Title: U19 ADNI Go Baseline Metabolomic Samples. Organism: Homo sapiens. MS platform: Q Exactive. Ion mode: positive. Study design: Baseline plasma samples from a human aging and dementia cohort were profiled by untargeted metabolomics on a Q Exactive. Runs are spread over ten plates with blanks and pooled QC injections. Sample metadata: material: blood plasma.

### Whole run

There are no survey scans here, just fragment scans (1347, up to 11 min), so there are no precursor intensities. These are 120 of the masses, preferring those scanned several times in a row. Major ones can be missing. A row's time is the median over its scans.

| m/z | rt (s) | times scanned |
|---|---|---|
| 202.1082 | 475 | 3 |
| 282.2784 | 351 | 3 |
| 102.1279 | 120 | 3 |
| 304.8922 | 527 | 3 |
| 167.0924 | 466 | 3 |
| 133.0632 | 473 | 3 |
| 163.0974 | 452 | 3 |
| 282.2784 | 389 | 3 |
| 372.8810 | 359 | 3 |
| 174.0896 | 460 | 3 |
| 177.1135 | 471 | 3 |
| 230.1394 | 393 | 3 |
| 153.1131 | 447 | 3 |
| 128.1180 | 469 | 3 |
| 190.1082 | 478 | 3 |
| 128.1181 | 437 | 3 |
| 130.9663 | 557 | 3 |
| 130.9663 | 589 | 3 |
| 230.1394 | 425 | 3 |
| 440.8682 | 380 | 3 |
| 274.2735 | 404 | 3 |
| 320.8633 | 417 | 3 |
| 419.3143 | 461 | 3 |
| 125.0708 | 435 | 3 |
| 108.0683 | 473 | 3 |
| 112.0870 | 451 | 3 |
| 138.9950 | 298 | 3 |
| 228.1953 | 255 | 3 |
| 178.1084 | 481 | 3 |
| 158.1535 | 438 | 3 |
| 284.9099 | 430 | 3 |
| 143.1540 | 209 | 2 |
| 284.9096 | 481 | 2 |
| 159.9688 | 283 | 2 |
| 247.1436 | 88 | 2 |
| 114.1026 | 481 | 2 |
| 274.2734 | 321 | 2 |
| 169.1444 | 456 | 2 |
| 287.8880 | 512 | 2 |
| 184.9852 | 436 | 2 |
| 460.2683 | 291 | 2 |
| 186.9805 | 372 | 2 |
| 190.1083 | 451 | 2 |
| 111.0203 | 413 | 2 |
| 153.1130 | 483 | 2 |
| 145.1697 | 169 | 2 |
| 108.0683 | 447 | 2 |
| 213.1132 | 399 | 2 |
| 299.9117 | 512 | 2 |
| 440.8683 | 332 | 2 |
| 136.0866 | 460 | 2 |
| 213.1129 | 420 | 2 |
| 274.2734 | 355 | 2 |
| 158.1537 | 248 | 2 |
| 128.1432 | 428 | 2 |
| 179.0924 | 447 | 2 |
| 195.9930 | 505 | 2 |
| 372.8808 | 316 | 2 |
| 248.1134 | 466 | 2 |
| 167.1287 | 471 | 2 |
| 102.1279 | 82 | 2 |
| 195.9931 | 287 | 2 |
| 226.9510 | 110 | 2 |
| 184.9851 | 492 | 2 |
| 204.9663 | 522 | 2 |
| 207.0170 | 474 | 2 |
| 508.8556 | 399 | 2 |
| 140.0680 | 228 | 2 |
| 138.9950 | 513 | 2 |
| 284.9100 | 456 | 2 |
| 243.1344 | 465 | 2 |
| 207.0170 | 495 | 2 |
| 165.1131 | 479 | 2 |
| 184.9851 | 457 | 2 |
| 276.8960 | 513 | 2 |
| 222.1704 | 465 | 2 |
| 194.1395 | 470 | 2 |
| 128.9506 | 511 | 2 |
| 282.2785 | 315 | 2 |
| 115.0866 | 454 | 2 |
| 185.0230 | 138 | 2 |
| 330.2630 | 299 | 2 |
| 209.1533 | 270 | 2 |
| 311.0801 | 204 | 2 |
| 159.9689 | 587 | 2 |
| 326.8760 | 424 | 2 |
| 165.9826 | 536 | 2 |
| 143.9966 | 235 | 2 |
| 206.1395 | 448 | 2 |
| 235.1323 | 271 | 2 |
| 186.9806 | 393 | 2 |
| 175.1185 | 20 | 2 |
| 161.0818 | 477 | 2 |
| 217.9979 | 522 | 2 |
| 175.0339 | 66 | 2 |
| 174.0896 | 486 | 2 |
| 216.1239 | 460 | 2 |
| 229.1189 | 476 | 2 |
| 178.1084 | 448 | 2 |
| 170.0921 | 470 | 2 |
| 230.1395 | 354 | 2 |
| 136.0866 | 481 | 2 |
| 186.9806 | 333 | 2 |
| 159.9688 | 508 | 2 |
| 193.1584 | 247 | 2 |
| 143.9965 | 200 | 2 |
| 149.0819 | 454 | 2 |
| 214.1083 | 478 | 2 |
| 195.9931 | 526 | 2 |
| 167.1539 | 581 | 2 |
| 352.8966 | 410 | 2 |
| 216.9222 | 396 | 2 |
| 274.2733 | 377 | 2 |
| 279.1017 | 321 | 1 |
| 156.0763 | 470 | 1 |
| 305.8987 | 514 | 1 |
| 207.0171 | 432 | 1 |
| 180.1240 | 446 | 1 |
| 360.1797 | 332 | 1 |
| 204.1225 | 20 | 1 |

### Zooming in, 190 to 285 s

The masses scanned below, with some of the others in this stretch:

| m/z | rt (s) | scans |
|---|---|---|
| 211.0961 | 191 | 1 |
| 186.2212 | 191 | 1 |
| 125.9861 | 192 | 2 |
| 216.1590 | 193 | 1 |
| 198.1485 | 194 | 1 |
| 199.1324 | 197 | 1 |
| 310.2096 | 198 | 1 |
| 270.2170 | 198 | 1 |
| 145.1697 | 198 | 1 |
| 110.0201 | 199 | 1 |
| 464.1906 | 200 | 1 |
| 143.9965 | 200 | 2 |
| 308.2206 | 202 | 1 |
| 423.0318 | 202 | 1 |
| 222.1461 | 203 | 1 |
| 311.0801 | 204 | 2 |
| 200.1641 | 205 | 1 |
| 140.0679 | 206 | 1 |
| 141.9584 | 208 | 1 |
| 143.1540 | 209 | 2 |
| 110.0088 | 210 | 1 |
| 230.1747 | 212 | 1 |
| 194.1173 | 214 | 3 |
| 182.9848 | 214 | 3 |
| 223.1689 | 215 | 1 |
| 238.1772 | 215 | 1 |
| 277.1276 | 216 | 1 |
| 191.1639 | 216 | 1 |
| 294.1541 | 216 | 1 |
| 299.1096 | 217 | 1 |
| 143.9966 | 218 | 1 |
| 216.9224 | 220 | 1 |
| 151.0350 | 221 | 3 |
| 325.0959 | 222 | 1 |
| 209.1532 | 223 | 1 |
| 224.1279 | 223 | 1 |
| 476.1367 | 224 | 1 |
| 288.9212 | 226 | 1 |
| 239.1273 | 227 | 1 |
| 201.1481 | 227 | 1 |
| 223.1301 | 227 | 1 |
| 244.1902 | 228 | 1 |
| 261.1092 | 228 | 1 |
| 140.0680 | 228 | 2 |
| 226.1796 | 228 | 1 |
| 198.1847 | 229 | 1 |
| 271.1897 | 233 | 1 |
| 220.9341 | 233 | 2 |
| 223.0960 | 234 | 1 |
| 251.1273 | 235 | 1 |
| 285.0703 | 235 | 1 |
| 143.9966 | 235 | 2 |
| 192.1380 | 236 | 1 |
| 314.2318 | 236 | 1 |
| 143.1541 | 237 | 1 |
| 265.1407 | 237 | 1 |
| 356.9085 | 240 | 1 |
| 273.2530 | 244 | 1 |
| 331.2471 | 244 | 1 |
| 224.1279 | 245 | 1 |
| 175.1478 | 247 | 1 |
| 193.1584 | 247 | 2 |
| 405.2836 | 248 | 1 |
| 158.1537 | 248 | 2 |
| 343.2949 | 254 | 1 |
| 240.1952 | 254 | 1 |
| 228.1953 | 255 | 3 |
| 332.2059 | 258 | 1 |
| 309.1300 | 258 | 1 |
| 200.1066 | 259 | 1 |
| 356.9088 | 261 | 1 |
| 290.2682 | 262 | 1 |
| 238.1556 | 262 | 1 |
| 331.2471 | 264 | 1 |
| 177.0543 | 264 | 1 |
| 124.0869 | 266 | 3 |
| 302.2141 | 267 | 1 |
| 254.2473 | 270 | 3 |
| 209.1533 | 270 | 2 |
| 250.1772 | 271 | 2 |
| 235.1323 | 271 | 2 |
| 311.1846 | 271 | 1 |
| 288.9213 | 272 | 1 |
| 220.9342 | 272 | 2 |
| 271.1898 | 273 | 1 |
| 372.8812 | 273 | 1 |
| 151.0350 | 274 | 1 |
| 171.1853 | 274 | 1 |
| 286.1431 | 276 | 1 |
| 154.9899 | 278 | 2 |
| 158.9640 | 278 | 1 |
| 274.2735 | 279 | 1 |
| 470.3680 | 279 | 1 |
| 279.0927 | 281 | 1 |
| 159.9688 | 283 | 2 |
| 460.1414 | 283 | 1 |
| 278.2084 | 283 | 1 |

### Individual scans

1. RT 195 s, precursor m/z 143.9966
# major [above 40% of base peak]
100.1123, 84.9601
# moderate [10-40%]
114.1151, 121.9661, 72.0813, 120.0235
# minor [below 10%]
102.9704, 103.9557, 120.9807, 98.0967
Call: Not annotated.

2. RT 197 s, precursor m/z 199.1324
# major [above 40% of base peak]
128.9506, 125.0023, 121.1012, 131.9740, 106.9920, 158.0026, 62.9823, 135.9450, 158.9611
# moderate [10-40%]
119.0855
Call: C11H19O3+; most likely C11H18O3 as [M+H]+. No structure assigned. Much of the strong signal is not assigned to this ion.

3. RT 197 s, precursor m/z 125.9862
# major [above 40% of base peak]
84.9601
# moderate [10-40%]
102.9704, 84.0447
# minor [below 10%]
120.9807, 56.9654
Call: Reads as calcium adduct ion (CaC3H4NO2+). Estimated probability 0.65.

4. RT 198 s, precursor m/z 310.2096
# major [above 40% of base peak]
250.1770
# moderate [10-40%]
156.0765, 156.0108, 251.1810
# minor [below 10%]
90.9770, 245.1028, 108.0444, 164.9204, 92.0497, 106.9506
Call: By mass alone: 108.0444 C6H6NO+.

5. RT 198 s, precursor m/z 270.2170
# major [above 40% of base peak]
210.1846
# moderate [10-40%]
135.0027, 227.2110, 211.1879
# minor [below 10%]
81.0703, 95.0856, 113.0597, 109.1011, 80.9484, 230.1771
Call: C14H28N3O2+; most likely C14H27N3O2 as [M+H]+. No structure assigned. Estimated probability 0.87.
Peak assignments: 227.2110 = C13H27N2O+ loss of HNCO | 210.1846 = C13H24NO+ loss of CH4N2O | 113.0597 = C6H9O2+ loss of C8H19N3 | 109.1011 = C8H13+ loss of C6H15N3O2 | 95.0856 = C7H11+ loss of C7H17N3O2 | 81.0703 = C6H9+ loss of C8H19N3O2

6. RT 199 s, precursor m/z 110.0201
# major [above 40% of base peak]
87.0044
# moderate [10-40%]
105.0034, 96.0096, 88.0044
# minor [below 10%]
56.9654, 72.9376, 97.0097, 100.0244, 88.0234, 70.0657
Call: Likely inorganic or metal-containing ion. Estimated probability 0.91.

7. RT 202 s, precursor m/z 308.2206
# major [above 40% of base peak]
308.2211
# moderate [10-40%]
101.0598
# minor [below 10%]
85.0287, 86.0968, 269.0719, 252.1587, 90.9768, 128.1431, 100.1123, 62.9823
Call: Neutral losses: C4H8 to 252.1587. By mass alone: 128.1431 C8H18N+, 101.0598 C5H9O2+, 100.1123 C6H14N+, 86.0968 C5H12N+, 85.0287 C4H5O2+. Often a marker: 86.0968 (leucine or isoleucine immonium); isomers are possible. Ranked ion formulas (unconfirmed): C18H30NO3+ 0.42.

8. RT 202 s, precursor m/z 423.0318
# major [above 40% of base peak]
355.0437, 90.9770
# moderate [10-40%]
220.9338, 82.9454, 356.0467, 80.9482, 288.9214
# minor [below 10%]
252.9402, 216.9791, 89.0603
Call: Likely inorganic or metal-containing ion. Estimated probability 0.80.

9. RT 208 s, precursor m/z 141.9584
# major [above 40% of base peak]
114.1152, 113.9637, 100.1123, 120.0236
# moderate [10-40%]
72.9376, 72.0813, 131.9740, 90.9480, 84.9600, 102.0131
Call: Likely inorganic or metal-containing ion. Estimated probability 0.80.

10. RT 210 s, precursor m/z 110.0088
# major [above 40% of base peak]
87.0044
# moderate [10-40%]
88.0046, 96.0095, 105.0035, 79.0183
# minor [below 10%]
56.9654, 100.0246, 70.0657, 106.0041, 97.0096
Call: Reads as magnesium adduct ion (MgC3H4NO2+). Estimated probability 0.94.

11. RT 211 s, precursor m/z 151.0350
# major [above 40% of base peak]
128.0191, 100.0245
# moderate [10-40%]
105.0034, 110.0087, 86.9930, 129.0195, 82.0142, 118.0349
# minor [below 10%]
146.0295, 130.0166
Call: Reads as magnesium adduct ion (MgC5H7N2O2+). Estimated probability 0.79.

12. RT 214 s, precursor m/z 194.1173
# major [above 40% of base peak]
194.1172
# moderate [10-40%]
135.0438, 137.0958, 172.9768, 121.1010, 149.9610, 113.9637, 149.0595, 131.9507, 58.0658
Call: C11H16NO2+; most likely C11H15NO2 as [M+H]+. No structure assigned.

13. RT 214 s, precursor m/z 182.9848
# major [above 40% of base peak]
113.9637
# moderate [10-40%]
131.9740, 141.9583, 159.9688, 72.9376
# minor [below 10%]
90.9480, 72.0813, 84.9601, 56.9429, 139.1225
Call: Likely inorganic or metal-containing ion. Estimated probability 0.80.

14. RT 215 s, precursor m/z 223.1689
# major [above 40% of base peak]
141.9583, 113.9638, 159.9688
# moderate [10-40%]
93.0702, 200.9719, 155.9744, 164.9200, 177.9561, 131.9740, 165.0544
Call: C14H23O2+; most likely C14H22O2 as [M+H]+. No structure assigned. Much of the strong signal is not assigned to this ion.

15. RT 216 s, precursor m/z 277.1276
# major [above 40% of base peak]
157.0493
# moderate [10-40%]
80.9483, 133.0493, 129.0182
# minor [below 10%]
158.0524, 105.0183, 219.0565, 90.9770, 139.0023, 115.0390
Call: Triethyl citrate, CCOC(=O)CC(O)(CC(=O)OCC)C(=O)OCC; C12H20O7, [M+H]+. No standard was run. Estimated probability 0.93. Class: Carboxylic acids and derivatives.
Peak assignments: 157.0493 = C7H9O4+ loss of C5H12O3 | 133.0493 = C5H9O4+ loss of C7H12O3 | 129.0182 = C5H5O4+ loss of C7H16O3 | 105.0183 = C3H5O4+ loss of C9H16O3
Chance of each structure for C12H20O7 [M+H]+: Triethyl citrate, CCOC(=O)CC(O)(CC(=O)OCC)C(=O)OCC (0.93) | other (0.07)

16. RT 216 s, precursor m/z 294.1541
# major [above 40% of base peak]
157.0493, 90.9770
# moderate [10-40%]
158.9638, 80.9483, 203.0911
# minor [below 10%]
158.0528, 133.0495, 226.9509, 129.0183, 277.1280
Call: Elutes with scan 15, and the two masses fit one molecule, C12H20O7, as [M+H]+ there and [M+NH4]+ here. [M+NH4]+ of C12H20O7, probably Triethyl citrate, CCOC(=O)CC(O)(CC(=O)OCC)C(=O)OCC. Much of the strong signal is not assigned to this ion.

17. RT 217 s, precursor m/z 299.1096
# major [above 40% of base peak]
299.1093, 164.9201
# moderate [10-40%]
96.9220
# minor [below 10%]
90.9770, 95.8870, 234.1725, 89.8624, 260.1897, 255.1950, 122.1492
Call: Appears at about the same time as scan 15, and the two masses fit one molecule, C12H20O7, as [M+H]+ there and [M+Na]+ here. So this ion is probably C12H20NaO7+.

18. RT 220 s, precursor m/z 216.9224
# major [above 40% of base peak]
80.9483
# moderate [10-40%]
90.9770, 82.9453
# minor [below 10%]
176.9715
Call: Reads as salt cluster ion (C2O2ClF3Na3+). Estimated probability 0.97.

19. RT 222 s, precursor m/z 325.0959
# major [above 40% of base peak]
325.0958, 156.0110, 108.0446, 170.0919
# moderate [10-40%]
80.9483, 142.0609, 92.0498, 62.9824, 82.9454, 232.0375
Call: C13H17N4O4S+; most likely C13H16N4O4S as [M+H]+. No structure assigned. A better scan would help confirm this. Estimated probability 0.93.
Peak assignments: 325.0958 = C13H17N4O4S+ precursor | 232.0375 = C7H10N3O4S+ loss of C6H7N | 170.0919 = C7H12N3O2+ loss of C6H5NO2S | 156.0110 = C6H6NO2S+ loss of C7H11N3O2 | 142.0609 = C5H8N3O2+ loss of C8H9NO2S | 108.0446 = C6H6NO+ | 92.0498 = C6H6N+
Chance of each structure for C13H16N4O4S [M+H]+: CCOc1ncnc(NS(=O)(=O)c2ccc(N)cc2)c1OC (0.10) | CCOc1cc(NS(=O)(=O)c2ccc(N)cc2)nc(OC)n1 (in silico) (0.03) | other (0.87)

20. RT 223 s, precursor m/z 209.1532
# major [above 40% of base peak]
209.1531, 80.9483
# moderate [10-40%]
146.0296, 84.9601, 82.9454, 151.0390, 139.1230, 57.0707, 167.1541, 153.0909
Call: The ion is C13H21O2+. A better scan would help confirm this. Much of the strong signal is not assigned to this ion.

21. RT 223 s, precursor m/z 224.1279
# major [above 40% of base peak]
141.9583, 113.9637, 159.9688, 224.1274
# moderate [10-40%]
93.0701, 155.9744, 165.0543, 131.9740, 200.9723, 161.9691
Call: Ion formula probably C12H18NO3+. The call may need more than this one scan. Much of the strong signal is not assigned to this ion.

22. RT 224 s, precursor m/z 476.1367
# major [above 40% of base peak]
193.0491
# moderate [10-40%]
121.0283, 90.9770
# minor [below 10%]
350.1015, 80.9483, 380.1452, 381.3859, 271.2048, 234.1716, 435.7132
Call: Ion formula probably C23H26NO8S+. Estimated probability 0.67.
Peak assignments: 350.1015 = C20H16NO5+ | 193.0491 = C10H9O4+ | 121.0283 = C7H5O2+

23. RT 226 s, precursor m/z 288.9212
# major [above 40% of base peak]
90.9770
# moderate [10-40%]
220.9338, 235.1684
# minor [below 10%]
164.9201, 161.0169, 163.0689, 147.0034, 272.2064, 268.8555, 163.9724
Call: Likely inorganic or metal-containing ion. A better scan would help confirm this. Estimated probability 0.78.

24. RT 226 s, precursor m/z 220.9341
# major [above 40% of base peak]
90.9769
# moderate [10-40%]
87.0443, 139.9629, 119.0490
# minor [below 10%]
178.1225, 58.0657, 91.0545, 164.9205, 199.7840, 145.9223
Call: Likely inorganic or metal-containing ion. Estimated probability 0.80.

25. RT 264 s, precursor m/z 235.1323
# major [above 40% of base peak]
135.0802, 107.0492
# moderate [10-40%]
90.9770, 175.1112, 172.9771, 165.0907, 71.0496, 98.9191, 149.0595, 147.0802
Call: C14H19O3+; most likely C14H18O3 as [M+H]+. No structure assigned. Estimated probability 0.83.
Peak assignments: 175.1112 = C12H15O+ loss of C2H4O2 | 165.0907 = C10H13O2+ loss of C4H6O | 149.0595 = C9H9O2+ loss of C5H10O | 147.0802 = C10H11O+ loss of C4H8O2 | 135.0802 = C9H11O+ loss of C5H8O2 | 107.0492 = C7H7O+ loss of C7H12O2 | 71.0496 = C4H7O+ loss of C10H12O2

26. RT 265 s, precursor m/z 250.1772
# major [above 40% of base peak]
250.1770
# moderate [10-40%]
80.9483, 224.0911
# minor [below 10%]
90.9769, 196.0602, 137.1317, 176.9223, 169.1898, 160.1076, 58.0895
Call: The ion is C13H25NNaO2+. Another ion of the same compound would help confirm this.

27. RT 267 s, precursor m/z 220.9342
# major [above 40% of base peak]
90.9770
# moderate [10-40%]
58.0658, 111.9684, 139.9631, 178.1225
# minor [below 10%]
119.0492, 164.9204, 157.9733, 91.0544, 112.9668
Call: Likely inorganic or metal-containing ion. Estimated probability 0.80.

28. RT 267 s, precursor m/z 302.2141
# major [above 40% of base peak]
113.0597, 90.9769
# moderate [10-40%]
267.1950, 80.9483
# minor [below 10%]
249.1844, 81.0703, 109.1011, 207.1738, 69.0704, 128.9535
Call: By mass alone: 113.0597 C6H9O2+, 109.1011 C8H13+, 81.0703 C6H9+.

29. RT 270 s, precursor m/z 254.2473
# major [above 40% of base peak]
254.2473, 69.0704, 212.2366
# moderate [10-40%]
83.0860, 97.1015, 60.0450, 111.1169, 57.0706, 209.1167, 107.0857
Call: C16H32NO+; most likely C16H31NO as [M+H]+. No structure assigned. Estimated probability 0.77.
Peak assignments: 254.2473 = C16H32NO+ precursor | 212.2366 = C14H30N+ loss of C2H2O | 111.1169 = C8H15+ loss of C8H17NO | 107.0857 = C8H11+ | 97.1015 = C7H13+ loss of C9H19NO | 83.0860 = C6H11+ loss of C10H21NO | 69.0704 = C5H9+ loss of C11H23NO | 60.0450 = C2H6NO+ loss of C14H26 | 57.0706 = C4H9+ loss of C12H23NO

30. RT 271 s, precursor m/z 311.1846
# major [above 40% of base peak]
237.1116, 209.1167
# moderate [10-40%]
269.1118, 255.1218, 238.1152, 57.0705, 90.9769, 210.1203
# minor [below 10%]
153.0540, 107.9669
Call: C17H27O5+; most likely C17H26O5 as [M+H]+. No structure assigned. Estimated probability 0.77.
Peak assignments: 255.1218 = C13H19O5+ loss of C4H8 | 237.1116 = C13H17O4+ loss of C4H10O | 209.1167 = C12H17O3+ loss of C5H10O2 | 153.0540 = C8H9O3+ loss of C9H18O2 | 57.0705 = C4H9+

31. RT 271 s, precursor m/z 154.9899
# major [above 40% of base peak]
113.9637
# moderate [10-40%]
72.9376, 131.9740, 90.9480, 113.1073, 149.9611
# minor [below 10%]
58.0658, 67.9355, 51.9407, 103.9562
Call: Likely inorganic or metal-containing ion. Estimated probability 0.80.

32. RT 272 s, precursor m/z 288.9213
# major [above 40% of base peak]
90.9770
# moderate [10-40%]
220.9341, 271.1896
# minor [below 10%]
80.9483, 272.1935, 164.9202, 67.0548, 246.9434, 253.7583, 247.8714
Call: Likely inorganic or metal-containing ion. Estimated probability 0.80.

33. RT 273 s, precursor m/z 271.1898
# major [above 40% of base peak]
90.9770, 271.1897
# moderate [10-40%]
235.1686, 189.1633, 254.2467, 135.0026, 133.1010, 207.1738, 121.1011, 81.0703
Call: C15H27O4+; most likely C15H26O4 as [M+H]+. No structure assigned. Estimated probability 0.74.
Peak assignments: 271.1897 = C15H27O4+ precursor | 235.1686 = C15H23O2+ loss of 2 H2O | 207.1738 = C14H23O+ loss of CH2O2 + H2O | 189.1633 = C14H21+ | 133.1010 = C10H13+ | 121.1011 = C9H13+ loss of C6H14O4 | 81.0703 = C6H9+ loss of C9H18O4

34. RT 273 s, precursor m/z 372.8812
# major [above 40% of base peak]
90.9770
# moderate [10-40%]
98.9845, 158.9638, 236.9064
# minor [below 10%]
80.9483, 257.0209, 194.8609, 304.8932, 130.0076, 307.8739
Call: Likely inorganic or metal-containing ion. Estimated probability 0.80.

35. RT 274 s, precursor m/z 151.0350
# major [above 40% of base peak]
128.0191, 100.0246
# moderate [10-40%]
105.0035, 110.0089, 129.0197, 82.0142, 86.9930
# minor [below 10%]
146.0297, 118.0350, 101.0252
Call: Reads as magnesium adduct ion (MgC5H7N2O2+). Estimated probability 0.79.

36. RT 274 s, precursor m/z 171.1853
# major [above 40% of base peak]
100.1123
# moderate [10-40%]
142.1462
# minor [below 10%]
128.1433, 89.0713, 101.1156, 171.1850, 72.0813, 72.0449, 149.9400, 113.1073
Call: C10H23N2+; most likely C10H22N2 as [M+H]+. No structure assigned. Estimated probability 0.89.
Peak assignments: 171.1850 = C10H23N2+ precursor | 128.1433 = C8H18N+ loss of C2H5N | 113.1073 = C6H13N2+ loss of C4H10 | 100.1123 = C6H14N+ loss of C4H9N | 72.0813 = C4H10N+ loss of C6H13N
Chance of each structure for C10H22N2 [M+H]+: N,N,N',N'-tetraethylethene-1,2-diamine, CCN(C=CN(CC)CC)CC (0.17) | other (0.83)

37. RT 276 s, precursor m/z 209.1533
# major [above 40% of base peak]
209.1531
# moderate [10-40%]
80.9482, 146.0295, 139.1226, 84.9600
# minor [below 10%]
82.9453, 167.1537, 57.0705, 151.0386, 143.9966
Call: The ion is C13H21O2+. A better scan would help confirm this.

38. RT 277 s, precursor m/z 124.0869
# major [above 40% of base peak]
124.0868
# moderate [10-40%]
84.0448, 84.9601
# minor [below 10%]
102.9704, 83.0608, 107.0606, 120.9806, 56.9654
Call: Ion formula probably C6H10N3+. The call may need more than this one scan.

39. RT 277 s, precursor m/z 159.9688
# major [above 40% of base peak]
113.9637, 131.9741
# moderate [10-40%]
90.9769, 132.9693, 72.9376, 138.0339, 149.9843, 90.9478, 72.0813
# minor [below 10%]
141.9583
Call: Likely inorganic or metal-containing ion. Estimated probability 0.80.

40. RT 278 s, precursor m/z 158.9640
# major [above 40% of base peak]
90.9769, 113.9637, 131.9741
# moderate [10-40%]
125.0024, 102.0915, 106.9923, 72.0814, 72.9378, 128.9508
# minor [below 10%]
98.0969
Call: Likely salt cluster ion. Estimated probability 0.80.

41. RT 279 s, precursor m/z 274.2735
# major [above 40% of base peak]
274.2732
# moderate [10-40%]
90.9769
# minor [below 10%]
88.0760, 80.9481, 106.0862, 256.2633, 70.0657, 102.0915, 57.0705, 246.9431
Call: The ion is C16H36NO2+.

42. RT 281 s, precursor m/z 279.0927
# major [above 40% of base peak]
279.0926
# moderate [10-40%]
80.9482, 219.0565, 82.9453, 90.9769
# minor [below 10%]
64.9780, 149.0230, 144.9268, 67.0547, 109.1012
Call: The ion is C18H16OP+. A better scan would help confirm this.

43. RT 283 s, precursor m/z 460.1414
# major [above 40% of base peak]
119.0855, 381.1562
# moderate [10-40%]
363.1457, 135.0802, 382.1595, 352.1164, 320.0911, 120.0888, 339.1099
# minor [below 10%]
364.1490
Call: By mass alone: 135.0802 C9H11O+, 119.0855 C9H11+. Ranked ion formulas (unconfirmed): C23H26NO7S+ 0.45.

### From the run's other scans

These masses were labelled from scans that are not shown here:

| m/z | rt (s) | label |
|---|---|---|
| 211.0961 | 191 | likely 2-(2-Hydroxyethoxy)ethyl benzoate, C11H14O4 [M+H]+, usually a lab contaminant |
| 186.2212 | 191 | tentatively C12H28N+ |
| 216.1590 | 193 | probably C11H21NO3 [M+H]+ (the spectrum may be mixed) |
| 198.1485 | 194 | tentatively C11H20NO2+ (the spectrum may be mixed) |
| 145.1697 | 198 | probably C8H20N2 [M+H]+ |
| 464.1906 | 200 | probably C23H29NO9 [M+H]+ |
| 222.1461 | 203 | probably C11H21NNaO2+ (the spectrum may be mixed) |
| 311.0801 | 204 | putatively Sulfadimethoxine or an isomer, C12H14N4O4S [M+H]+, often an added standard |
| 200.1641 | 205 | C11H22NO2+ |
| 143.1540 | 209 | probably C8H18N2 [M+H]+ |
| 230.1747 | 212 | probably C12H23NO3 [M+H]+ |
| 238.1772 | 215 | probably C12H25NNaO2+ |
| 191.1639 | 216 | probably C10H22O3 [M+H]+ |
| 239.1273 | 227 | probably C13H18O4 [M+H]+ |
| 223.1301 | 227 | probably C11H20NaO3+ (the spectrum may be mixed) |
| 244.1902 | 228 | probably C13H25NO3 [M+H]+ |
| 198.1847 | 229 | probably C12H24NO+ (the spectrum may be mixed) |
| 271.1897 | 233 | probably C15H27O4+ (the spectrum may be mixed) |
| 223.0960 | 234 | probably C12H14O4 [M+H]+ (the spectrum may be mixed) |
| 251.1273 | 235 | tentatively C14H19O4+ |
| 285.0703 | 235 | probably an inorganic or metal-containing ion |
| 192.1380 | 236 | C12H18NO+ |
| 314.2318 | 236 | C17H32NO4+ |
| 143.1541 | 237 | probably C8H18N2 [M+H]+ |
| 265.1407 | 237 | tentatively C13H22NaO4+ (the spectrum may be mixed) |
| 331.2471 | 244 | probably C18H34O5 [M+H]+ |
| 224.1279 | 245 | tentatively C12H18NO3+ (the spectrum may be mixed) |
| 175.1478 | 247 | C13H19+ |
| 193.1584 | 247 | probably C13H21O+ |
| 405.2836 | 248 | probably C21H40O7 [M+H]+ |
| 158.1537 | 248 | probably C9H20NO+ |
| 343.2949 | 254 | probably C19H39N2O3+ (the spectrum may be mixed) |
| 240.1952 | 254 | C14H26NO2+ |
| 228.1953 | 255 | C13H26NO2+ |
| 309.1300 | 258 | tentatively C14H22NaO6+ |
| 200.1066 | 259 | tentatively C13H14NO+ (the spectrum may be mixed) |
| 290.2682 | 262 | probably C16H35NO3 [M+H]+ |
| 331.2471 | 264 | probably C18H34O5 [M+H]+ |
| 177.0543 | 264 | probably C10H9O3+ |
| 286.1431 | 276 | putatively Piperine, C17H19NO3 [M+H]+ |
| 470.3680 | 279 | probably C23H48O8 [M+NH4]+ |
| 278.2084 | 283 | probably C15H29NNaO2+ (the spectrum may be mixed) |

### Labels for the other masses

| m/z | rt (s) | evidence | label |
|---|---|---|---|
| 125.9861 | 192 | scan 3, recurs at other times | probably a calcium adduct ion (perhaps background, or a peak's tail) |
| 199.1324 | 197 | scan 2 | probably C11H18O3 [M+H]+ (the spectrum may be mixed) |
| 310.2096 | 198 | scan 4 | unlabelled |
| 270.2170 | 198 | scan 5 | probably C14H27N3O2 [M+H]+ |
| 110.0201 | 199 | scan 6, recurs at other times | probably an inorganic or metal-containing ion (perhaps background, or a peak's tail) |
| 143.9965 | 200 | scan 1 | unlabelled |
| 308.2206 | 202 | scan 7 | unlabelled |
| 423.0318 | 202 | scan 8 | probably an inorganic or metal-containing ion |
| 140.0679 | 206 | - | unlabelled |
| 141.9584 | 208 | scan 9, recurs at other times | probably an inorganic or metal-containing ion (perhaps background, or a peak's tail) |
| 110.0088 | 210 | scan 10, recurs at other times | probably a magnesium adduct ion (perhaps background, or a peak's tail) |
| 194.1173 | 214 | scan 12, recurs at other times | probably C11H15NO2 [M+H]+ (perhaps background, or a peak's tail) |
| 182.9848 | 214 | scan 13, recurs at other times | probably an inorganic or metal-containing ion (perhaps background, or a peak's tail) |
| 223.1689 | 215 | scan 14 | probably C14H22O2 [M+H]+ (the spectrum may be mixed) |
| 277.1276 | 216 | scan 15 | Triethyl citrate, C12H20O7 [M+H]+, usually a lab contaminant |
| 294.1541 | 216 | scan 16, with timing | probably [M+NH4]+ of the molecule that gives 277.1276 (Triethyl citrate), usually a lab contaminant |
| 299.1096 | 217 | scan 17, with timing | probably [M+Na]+ of the molecule that gives 277.1276 (Triethyl citrate), usually a lab contaminant |
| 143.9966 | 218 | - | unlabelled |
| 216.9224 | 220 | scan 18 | probably a salt cluster ion |
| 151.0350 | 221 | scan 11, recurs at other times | probably a magnesium adduct ion (perhaps background, or a peak's tail) |
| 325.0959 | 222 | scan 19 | probably C13H16N4O4S [M+H]+ |
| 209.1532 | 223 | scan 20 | probably C13H21O2+ (the spectrum may be mixed) |
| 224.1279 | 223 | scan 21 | tentatively C12H18NO3+ (the spectrum may be mixed) |
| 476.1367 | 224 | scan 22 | tentatively C23H26NO8S+ |
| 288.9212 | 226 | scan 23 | probably an inorganic or metal-containing ion |
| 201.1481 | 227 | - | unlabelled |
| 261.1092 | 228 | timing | probably [M+Na]+ of the molecule that gives 239.1273 (C13H18O4) |
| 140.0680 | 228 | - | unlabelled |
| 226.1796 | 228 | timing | probably [M+H-H2O]+ of the molecule that gives 244.1902 (C13H25NO3) |
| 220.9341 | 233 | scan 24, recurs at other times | probably an inorganic or metal-containing ion (perhaps background, or a peak's tail) |
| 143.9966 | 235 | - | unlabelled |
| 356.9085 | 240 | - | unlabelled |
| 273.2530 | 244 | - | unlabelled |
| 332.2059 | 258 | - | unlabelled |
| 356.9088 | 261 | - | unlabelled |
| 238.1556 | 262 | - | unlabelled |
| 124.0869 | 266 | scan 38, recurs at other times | tentatively C6H10N3+ (perhaps background, or a peak's tail) |
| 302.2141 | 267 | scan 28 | unlabelled |
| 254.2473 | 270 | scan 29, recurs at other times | probably C16H31NO [M+H]+ (perhaps background, or a peak's tail) |
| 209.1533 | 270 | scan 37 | probably C13H21O2+ |
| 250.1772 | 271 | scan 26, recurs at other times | probably C13H25NNaO2+ (perhaps background, or a peak's tail) |
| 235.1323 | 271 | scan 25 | probably C14H18O3 [M+H]+ |
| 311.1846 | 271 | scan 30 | probably C17H26O5 [M+H]+ |
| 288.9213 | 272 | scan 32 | probably an inorganic or metal-containing ion |
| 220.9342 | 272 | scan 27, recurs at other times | probably an inorganic or metal-containing ion (perhaps background, or a peak's tail) |
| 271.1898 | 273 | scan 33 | probably C15H26O4 [M+H]+ |
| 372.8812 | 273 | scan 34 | probably an inorganic or metal-containing ion |
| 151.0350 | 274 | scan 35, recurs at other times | probably a magnesium adduct ion (perhaps background, or a peak's tail) |
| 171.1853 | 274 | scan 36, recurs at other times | probably C10H22N2 [M+H]+ (perhaps background, or a peak's tail) |
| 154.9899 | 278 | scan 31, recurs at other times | probably an inorganic or metal-containing ion (perhaps background, or a peak's tail) |
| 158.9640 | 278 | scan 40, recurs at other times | probably a salt cluster ion (perhaps background, or a peak's tail) |
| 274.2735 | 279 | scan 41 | probably C16H36NO2+ |
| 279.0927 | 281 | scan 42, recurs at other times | probably C18H16OP+ (perhaps background, or a peak's tail) |
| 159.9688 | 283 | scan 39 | probably an inorganic or metal-containing ion |
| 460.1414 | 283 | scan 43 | unlabelled |

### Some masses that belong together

- At 216 s, 3 masses probably come from one molecule, Triethyl citrate (C12H20O7), usually a lab contaminant: 277.1276 [M+H]+, 299.1096 [M+Na]+ and 294.1541 [M+NH4]+.
- At 227 s, 2 masses probably come from one molecule, C13H18O4: 239.1273 [M+H]+ and 261.1092 [M+Na]+.
- At 228 s, 2 masses probably come from one molecule, C13H25NO3: 244.1902 [M+H]+ and 226.1796 [M+H-H2O]+.